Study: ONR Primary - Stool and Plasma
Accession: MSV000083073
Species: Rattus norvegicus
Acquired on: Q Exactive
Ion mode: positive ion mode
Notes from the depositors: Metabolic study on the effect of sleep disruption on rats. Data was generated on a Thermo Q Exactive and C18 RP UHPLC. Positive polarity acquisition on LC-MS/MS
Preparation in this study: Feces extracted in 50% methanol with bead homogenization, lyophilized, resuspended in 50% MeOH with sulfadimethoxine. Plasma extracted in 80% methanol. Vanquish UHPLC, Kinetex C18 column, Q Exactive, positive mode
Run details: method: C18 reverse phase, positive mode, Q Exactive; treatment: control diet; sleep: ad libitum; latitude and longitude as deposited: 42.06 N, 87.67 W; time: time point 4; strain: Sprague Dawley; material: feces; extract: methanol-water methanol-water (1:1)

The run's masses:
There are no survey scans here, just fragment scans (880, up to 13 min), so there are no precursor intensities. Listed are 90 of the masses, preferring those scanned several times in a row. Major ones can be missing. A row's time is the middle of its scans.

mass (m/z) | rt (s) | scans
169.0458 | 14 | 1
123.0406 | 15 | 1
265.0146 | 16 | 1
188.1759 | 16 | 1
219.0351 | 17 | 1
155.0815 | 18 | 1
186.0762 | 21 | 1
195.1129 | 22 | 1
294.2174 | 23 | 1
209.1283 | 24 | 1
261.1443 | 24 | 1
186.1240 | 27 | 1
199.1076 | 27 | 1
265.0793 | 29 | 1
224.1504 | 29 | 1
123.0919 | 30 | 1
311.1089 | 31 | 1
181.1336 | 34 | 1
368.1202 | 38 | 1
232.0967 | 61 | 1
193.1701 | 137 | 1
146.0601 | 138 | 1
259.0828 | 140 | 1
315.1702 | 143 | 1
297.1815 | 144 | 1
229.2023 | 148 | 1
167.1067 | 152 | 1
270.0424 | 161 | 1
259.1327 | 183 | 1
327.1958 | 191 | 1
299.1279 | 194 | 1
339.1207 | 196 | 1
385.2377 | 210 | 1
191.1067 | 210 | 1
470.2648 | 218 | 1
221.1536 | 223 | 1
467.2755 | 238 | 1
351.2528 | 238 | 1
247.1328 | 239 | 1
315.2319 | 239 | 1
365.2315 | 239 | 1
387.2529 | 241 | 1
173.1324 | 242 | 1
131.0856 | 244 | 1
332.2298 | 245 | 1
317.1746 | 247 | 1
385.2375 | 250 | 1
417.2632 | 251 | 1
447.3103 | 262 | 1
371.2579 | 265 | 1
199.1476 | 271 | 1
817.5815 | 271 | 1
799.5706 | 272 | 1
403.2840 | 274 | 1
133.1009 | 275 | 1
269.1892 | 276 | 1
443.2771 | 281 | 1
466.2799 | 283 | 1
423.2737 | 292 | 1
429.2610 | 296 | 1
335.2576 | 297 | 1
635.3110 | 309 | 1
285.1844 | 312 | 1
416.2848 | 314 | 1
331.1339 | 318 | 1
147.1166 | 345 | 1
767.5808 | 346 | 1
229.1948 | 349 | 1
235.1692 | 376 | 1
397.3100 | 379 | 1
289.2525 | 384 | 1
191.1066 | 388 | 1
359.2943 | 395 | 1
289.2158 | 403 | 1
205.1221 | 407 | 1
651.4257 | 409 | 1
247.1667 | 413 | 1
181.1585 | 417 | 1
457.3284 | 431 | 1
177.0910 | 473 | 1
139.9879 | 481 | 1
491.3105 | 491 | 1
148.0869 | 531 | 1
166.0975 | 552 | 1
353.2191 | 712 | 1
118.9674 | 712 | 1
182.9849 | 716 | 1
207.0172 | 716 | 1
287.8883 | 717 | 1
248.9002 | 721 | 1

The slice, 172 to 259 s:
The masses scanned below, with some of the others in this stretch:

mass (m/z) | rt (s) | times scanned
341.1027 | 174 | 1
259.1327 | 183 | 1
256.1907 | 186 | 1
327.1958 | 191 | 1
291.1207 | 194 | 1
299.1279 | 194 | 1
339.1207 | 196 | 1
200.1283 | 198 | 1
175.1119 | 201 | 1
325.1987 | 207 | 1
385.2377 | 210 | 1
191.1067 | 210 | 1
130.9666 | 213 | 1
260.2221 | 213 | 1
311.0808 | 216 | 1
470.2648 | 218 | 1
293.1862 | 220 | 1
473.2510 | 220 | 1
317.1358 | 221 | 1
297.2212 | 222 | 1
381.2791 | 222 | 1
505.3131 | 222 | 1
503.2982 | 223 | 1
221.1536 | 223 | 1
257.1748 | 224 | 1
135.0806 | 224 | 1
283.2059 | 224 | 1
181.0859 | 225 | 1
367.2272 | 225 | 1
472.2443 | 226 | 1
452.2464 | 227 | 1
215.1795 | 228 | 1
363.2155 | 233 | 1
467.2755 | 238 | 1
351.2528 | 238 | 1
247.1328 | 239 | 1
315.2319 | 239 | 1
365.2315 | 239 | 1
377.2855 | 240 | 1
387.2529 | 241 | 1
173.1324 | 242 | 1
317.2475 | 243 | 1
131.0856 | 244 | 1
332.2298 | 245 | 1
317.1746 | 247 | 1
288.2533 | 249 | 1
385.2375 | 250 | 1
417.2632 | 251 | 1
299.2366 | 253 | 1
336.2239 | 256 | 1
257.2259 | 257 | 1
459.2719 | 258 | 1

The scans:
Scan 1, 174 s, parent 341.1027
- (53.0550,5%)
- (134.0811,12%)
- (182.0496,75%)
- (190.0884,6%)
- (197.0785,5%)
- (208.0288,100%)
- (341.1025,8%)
Tentative composition C19H17O6+. A better scan would help confirm this.

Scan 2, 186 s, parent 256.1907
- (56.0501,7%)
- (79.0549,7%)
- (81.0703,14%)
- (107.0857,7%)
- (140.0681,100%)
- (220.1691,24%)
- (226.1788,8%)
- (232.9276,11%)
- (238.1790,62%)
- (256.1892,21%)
Tentative composition C14H26NO3+.

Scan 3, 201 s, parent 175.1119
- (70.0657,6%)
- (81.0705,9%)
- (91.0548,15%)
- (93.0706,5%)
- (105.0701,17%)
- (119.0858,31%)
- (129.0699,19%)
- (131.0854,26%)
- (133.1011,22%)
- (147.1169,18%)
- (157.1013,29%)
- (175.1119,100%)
Mass differences fit H2O to 157.1013, CO to 147.1169, C2H2O to 133.1011, C2H6O to 129.0699. By mass alone: 157.1013 C12H13+, 147.1169 C11H15+, 133.1011 C10H13+, 131.0854 C10H11+, 129.0699 C10H9+, 119.0858 C9H11+, 105.0701 C8H9+, 93.0706 C7H9+, 91.0548 C7H7+, 81.0705 C6H9+.

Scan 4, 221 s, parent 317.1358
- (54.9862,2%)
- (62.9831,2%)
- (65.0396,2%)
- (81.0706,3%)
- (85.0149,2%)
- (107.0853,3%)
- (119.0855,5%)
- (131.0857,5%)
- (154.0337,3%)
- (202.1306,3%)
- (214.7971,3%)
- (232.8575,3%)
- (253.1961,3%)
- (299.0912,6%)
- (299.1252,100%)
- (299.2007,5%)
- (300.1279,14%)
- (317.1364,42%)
Ion C16H22NaO5+, likely [M+Na]+ of C16H22O5; structure open.
Annotated peaks:
- 119.0855 C9H11+
- 131.0857 C10H11+
- 299.1252 C16H20NaO4+ (loss of H2O)
- 317.1364 C16H22NaO5+ precursor

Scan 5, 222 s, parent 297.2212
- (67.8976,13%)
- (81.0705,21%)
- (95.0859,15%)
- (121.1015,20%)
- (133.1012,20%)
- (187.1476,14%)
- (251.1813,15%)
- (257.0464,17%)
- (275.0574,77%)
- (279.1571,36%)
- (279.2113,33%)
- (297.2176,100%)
Tentative composition C21H29O+.

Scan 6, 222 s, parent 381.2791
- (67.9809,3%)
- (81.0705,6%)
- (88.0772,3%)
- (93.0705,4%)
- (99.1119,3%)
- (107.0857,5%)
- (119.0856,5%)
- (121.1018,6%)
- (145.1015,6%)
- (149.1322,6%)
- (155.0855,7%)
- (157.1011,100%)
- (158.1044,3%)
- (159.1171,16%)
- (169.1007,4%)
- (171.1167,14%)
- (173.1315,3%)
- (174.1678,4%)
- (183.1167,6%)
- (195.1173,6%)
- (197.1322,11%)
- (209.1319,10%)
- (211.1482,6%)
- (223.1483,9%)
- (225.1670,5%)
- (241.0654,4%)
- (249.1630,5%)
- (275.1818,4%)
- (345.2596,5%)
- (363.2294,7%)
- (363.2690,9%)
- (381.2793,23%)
Tentative composition C26H37O2+.
Annotated peaks:
- 81.0705 C6H9+
- 107.0857 C8H11+
- 119.0856 C9H11+
- 121.1018 C9H13+
- 145.1015 C11H13+
- 149.1322 C11H17+
- 155.0855 C12H11+
- 157.1011 C12H13+
- 159.1171 C12H15+
- 169.1007 C13H13+
- 171.1167 C13H15+
- 183.1167 C14H15+
- 195.1173 C15H15+
- 197.1322 C15H17+
- 209.1319 C16H17+
- 211.1482 C16H19+
- 223.1483 C17H19+
- 363.2690 C26H35O+ (loss of H2O)
- 381.2793 C26H37O2+ precursor

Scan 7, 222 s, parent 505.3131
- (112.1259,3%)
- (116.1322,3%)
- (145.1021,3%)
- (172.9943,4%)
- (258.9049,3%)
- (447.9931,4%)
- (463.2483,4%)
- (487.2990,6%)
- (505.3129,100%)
Tentative composition C27H46NaO7+. A better scan would help confirm this.

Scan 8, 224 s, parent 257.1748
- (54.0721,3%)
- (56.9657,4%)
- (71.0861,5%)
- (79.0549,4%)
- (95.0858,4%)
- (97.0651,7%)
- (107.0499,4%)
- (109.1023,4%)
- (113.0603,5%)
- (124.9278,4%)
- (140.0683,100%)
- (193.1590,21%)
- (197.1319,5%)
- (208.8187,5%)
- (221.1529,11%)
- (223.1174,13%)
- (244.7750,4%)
Ion formula C14H25O4+; adduct and structure open. A better scan would help confirm this. Much of the strong signal is not assigned to this ion.

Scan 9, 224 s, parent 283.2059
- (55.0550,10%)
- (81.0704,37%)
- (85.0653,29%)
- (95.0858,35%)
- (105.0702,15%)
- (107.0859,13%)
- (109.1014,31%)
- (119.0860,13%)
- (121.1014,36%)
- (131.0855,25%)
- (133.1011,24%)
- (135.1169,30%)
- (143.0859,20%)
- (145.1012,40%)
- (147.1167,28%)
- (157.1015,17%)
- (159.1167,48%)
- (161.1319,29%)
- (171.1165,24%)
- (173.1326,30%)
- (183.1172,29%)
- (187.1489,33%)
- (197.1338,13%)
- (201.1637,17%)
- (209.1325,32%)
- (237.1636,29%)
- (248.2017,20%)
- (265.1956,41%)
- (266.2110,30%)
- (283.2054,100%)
Ion formula C20H27O+; adduct and structure open.
Annotated peaks:
- 55.0550 C4H7+
- 81.0704 C6H9+
- 85.0653 C5H9O+
- 95.0858 C7H11+
- 105.0702 C8H9+
- 107.0859 C8H11+
- 109.1014 C8H13+
- 119.0860 C9H11+
- 121.1014 C9H13+
- 131.0855 C10H11+
- 133.1011 C10H13+
- 135.1169 C10H15+
- 143.0859 C11H11+
- 145.1012 C11H13+
- 147.1167 C11H15+
- 157.1015 C12H13+
- 159.1167 C12H15+
- 161.1319 C12H17+
- 171.1165 C13H15+
- 173.1326 C13H17+
- 183.1172 C14H15+
- 187.1489 C14H19+ (loss of C6H8O)
- 201.1637 C15H21+ (loss of C5H6O)
- 209.1325 C16H17+ (loss of C4H10O)
- 237.1636 C18H21+ (loss of C2H6O)
- 265.1956 C20H25+ (loss of H2O)
- 283.2054 C20H27O+ precursor

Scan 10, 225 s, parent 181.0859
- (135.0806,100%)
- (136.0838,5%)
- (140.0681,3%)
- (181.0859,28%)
Ion C10H13O3+, likely [M+H]+ of C10H12O3; structure open.
Annotated peaks:
- 135.0806 C9H11O+ (loss of CH2O2)
- 181.0859 C10H13O3+ precursor

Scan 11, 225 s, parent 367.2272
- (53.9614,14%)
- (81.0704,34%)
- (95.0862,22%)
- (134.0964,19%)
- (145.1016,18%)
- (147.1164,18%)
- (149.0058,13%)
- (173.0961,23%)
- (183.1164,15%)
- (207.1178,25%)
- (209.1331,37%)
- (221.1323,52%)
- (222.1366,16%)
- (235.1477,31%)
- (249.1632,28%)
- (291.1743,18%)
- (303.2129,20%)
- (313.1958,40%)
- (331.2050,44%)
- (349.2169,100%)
Ion formula C24H31O3+; adduct and structure open.
Annotated peaks:
- 81.0704 C6H9+
- 95.0862 C7H11+
- 145.1016 C11H13+
- 147.1164 C11H15+
- 173.0961 C12H13O+
- 183.1164 C14H15+
- 207.1178 C16H15+
- 209.1331 C16H17+
- 221.1323 C17H17+
- 235.1477 C18H19+
- 291.1743 C21H23O+ (loss of C3H8O2)
- 313.1958 C24H25+ (loss of 3 H2O)
- 331.2050 C24H27O+ (loss of 2 H2O)
- 349.2169 C24H29O2+ (loss of H2O)

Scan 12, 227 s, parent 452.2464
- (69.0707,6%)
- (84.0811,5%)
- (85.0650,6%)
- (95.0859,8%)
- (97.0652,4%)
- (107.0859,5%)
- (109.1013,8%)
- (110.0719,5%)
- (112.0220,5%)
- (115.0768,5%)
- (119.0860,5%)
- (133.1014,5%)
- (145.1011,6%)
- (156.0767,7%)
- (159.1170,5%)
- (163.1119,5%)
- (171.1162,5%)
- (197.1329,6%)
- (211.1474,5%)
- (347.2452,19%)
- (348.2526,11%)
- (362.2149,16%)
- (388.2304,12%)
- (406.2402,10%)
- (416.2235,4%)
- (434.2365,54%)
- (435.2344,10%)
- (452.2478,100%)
Tentative composition C24H38NO5S+.
Annotated peaks:
- 69.0707 C5H9+
- 84.0811 C5H10N+
- 85.0650 C5H9O+
- 95.0859 C7H11+
- 97.0652 C6H9O+
- 107.0859 C8H11+
- 109.1013 C8H13+
- 112.0220 C5H6NS+
- 119.0860 C9H11+
- 133.1014 C10H13+
- 145.1011 C11H13+
- 159.1170 C12H15+
- 163.1119 C11H15O+
- 171.1162 C13H15+
- 197.1329 C15H17+
- 347.2452 C21H33NO3+•
- 348.2526 C21H34NO3+
- 362.2149 C21H32NO2S+ (loss of C3H6O3)
- 388.2304 C23H34NO2S+ (loss of CH2O2 + H2O)
- 406.2402 C23H36NO3S+ (loss of CH2O2)
- 434.2365 C24H36NO4S+ (loss of H2O)
- 452.2478 C24H38NO5S+ precursor

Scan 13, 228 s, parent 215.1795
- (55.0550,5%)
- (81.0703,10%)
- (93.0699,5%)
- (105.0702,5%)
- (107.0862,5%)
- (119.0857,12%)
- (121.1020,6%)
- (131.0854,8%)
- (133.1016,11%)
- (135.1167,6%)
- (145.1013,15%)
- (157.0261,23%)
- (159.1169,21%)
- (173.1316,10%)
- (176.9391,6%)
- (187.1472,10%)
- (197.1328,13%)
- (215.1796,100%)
Ion formula C16H23+; adduct and structure open.
Annotated peaks:
- 55.0550 C4H7+
- 81.0703 C6H9+
- 93.0699 C7H9+
- 105.0702 C8H9+
- 107.0862 C8H11+
- 119.0857 C9H11+ (loss of C7H12)
- 121.1020 C9H13+ (loss of C7H10)
- 131.0854 C10H11+ (loss of C6H12)
- 133.1016 C10H13+ (loss of C6H10)
- 135.1167 C10H15+ (loss of C6H8)
- 145.1013 C11H13+ (loss of C5H10)
- 159.1169 C12H15+ (loss of C4H8)
- 215.1796 C16H23+ precursor

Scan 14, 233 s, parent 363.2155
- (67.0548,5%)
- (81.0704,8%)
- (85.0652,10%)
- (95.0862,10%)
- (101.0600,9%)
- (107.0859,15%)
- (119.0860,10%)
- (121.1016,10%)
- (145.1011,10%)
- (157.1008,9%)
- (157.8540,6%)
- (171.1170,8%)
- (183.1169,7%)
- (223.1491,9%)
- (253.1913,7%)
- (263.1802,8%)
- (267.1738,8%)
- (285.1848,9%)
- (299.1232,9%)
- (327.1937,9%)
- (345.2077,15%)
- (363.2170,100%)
Tentative composition C21H31O5+.
Annotated peaks:
- 67.0548 C5H7+
- 81.0704 C6H9+
- 85.0652 C5H9O+
- 95.0862 C7H11+
- 101.0600 C5H9O2+
- 107.0859 C8H11+
- 119.0860 C9H11+
- 121.1016 C9H13+
- 145.1011 C11H13+
- 157.1008 C12H13+
- 171.1170 C13H15+
- 183.1169 C14H15+
- 263.1802 C20H23+
- 267.1738 C19H23O+
- 285.1848 C19H25O2+ (loss of C2H6O3)
- 345.2077 C21H29O4+ (loss of H2O)
- 363.2170 C21H31O5+ precursor

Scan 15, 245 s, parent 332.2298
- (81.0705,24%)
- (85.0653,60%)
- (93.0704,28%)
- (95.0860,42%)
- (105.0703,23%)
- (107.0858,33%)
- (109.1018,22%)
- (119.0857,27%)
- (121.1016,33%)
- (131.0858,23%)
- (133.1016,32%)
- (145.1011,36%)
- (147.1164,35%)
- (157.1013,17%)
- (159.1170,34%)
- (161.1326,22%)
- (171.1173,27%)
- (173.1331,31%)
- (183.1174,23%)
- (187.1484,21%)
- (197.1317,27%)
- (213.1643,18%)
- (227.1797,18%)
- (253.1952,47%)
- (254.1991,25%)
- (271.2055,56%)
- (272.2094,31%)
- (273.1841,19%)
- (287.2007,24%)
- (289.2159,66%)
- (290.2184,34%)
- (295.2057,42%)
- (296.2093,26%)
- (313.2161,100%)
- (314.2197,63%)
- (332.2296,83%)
Tentative composition C21H31O3+. The selected precursor is its M+1 isotope peak.

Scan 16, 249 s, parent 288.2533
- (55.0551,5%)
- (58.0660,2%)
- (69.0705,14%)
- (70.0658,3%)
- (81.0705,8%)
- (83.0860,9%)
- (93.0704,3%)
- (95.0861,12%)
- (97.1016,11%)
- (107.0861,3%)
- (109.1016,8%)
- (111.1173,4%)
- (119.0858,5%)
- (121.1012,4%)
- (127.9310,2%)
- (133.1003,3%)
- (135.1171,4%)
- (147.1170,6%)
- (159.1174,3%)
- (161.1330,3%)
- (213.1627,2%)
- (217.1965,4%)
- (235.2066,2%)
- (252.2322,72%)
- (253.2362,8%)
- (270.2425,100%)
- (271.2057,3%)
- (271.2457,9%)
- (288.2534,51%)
A weak lead: SPB 16:1;O3, C16H33NO3, [M+H]+.
Annotated peaks:
- 55.0551 C4H7+
- 69.0705 C5H9+
- 81.0705 C6H9+
- 83.0860 C6H11+
- 95.0861 C7H11+
- 97.1016 C7H13+
- 109.1016 C8H13+
- 111.1173 C8H15+
- 119.0858 C9H11+
- 121.1012 C9H13+
- 135.1171 C10H15+
- 147.1170 C11H15+
- 252.2322 C16H30NO+ (loss of 2 H2O)
- 270.2425 C16H32NO2+ (loss of H2O)
- 288.2534 C16H34NO3+ precursor

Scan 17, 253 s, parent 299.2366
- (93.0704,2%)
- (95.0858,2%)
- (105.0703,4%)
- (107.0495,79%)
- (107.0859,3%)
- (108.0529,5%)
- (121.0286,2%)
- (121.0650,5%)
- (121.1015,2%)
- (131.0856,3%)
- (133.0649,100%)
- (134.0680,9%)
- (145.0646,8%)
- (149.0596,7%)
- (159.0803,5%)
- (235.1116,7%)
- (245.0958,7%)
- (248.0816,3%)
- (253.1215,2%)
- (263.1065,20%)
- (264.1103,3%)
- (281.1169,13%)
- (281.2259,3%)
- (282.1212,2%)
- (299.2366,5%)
Ion formula C21H31O+; adduct and structure open. A better scan would help confirm this.
Annotated peaks:
- 107.0495 C7H7O+
- 121.0650 C8H9O+
- 133.0649 C9H9O+
- 145.0646 C10H9O+
- 159.0803 C11H11O+
- 299.2366 C21H31O+ precursor
Possible structures for C21H32O2 [M+H-H2O]+ (probability):
- 0.31 5beta-pregnan-3,20-dione, CC(=O)C1CCC2C3CCC4CC(=O)CCC4(C)C3CCC12C
- 0.03 pregn-20-yne-3,17-diol, (3alpha,5beta,17alpha)-, C#CC1(O)CCC2C3CCC4CC(O)CCC4(C)C3CCC21C
- 0.66 other

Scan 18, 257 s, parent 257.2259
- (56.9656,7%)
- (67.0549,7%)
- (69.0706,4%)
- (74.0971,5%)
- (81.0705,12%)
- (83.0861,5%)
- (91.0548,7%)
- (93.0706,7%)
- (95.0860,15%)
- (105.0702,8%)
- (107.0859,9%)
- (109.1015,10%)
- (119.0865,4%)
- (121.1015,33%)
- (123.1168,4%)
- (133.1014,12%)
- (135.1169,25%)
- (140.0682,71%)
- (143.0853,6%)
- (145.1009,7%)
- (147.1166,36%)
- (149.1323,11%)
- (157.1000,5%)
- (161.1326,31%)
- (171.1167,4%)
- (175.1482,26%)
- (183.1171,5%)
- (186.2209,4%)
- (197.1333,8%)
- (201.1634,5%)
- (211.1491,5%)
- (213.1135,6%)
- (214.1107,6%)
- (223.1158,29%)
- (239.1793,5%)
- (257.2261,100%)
Ion formula C19H29+; adduct and structure open.
Annotated peaks:
- 67.0549 C5H7+
- 69.0706 C5H9+
- 81.0705 C6H9+
- 83.0861 C6H11+
- 91.0548 C7H7+
- 93.0706 C7H9+
- 95.0860 C7H11+
- 105.0702 C8H9+
- 107.0859 C8H11+
- 109.1015 C8H13+
- 119.0865 C9H11+
- 121.1015 C9H13+
- 123.1168 C9H15+
- 133.1014 C10H13+
- 135.1169 C10H15+
- 143.0853 C11H11+
- 145.1009 C11H13+
- 147.1166 C11H15+
- 149.1323 C11H17+
- 161.1326 C12H17+ (loss of C7H12)
- 171.1167 C13H15+ (loss of C6H14)
- 175.1482 C13H19+ (loss of C6H10)
- 201.1634 C15H21+ (loss of C4H8)
- 257.2261 C19H29+ precursor

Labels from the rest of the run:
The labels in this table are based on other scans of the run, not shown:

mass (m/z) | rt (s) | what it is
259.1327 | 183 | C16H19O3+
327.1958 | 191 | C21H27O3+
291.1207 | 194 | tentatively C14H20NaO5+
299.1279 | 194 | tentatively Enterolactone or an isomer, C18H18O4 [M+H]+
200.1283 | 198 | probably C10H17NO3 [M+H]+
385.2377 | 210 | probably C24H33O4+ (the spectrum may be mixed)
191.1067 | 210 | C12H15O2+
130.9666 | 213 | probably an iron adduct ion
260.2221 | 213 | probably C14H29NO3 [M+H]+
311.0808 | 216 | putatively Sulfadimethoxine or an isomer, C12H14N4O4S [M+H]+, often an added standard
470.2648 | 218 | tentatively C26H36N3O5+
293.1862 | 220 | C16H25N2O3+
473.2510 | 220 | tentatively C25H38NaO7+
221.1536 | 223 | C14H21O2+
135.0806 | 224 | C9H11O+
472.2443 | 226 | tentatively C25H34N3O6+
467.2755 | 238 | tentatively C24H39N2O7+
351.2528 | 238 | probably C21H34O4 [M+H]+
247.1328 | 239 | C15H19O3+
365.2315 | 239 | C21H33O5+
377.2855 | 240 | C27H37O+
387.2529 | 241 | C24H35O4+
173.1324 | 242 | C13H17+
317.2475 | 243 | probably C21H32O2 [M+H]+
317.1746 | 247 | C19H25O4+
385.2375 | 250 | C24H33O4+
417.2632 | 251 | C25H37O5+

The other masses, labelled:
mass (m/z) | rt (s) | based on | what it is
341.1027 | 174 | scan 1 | tentatively C19H17O6+
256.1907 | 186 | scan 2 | tentatively C14H26NO3+
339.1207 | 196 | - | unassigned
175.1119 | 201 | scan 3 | unassigned
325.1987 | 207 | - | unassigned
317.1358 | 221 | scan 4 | probably C16H22O5 [M+Na]+
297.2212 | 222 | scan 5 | tentatively C21H29O+
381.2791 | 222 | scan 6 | tentatively C26H37O2+
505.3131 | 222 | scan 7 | tentatively C27H46NaO7+
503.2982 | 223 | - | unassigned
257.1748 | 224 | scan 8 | probably C14H25O4+ (the spectrum may be mixed)
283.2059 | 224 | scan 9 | C20H27O+
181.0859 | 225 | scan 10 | probably C10H12O3 [M+H]+
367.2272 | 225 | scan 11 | C24H31O3+
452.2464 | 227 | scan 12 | tentatively C24H38NO5S+
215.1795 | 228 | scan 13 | C16H23+
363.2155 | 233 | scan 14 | tentatively C21H31O5+
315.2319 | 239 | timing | probably [M+H-2H2O]+ of the molecule that gives 351.2528 (C21H34O4)
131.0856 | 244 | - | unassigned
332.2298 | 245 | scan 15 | perhaps an isotope peak of C21H31O3+
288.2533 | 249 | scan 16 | tentatively SPB 16:1;O3, C16H33NO3 [M+H]+
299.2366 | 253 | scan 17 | probably C21H31O+
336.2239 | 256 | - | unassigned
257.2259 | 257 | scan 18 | C19H29+
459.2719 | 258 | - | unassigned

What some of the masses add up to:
- At 238 s, 2 masses probably come from one molecule, C21H34O4: 351.2528 [M+H]+ and 315.2319 [M+H-2H2O]+.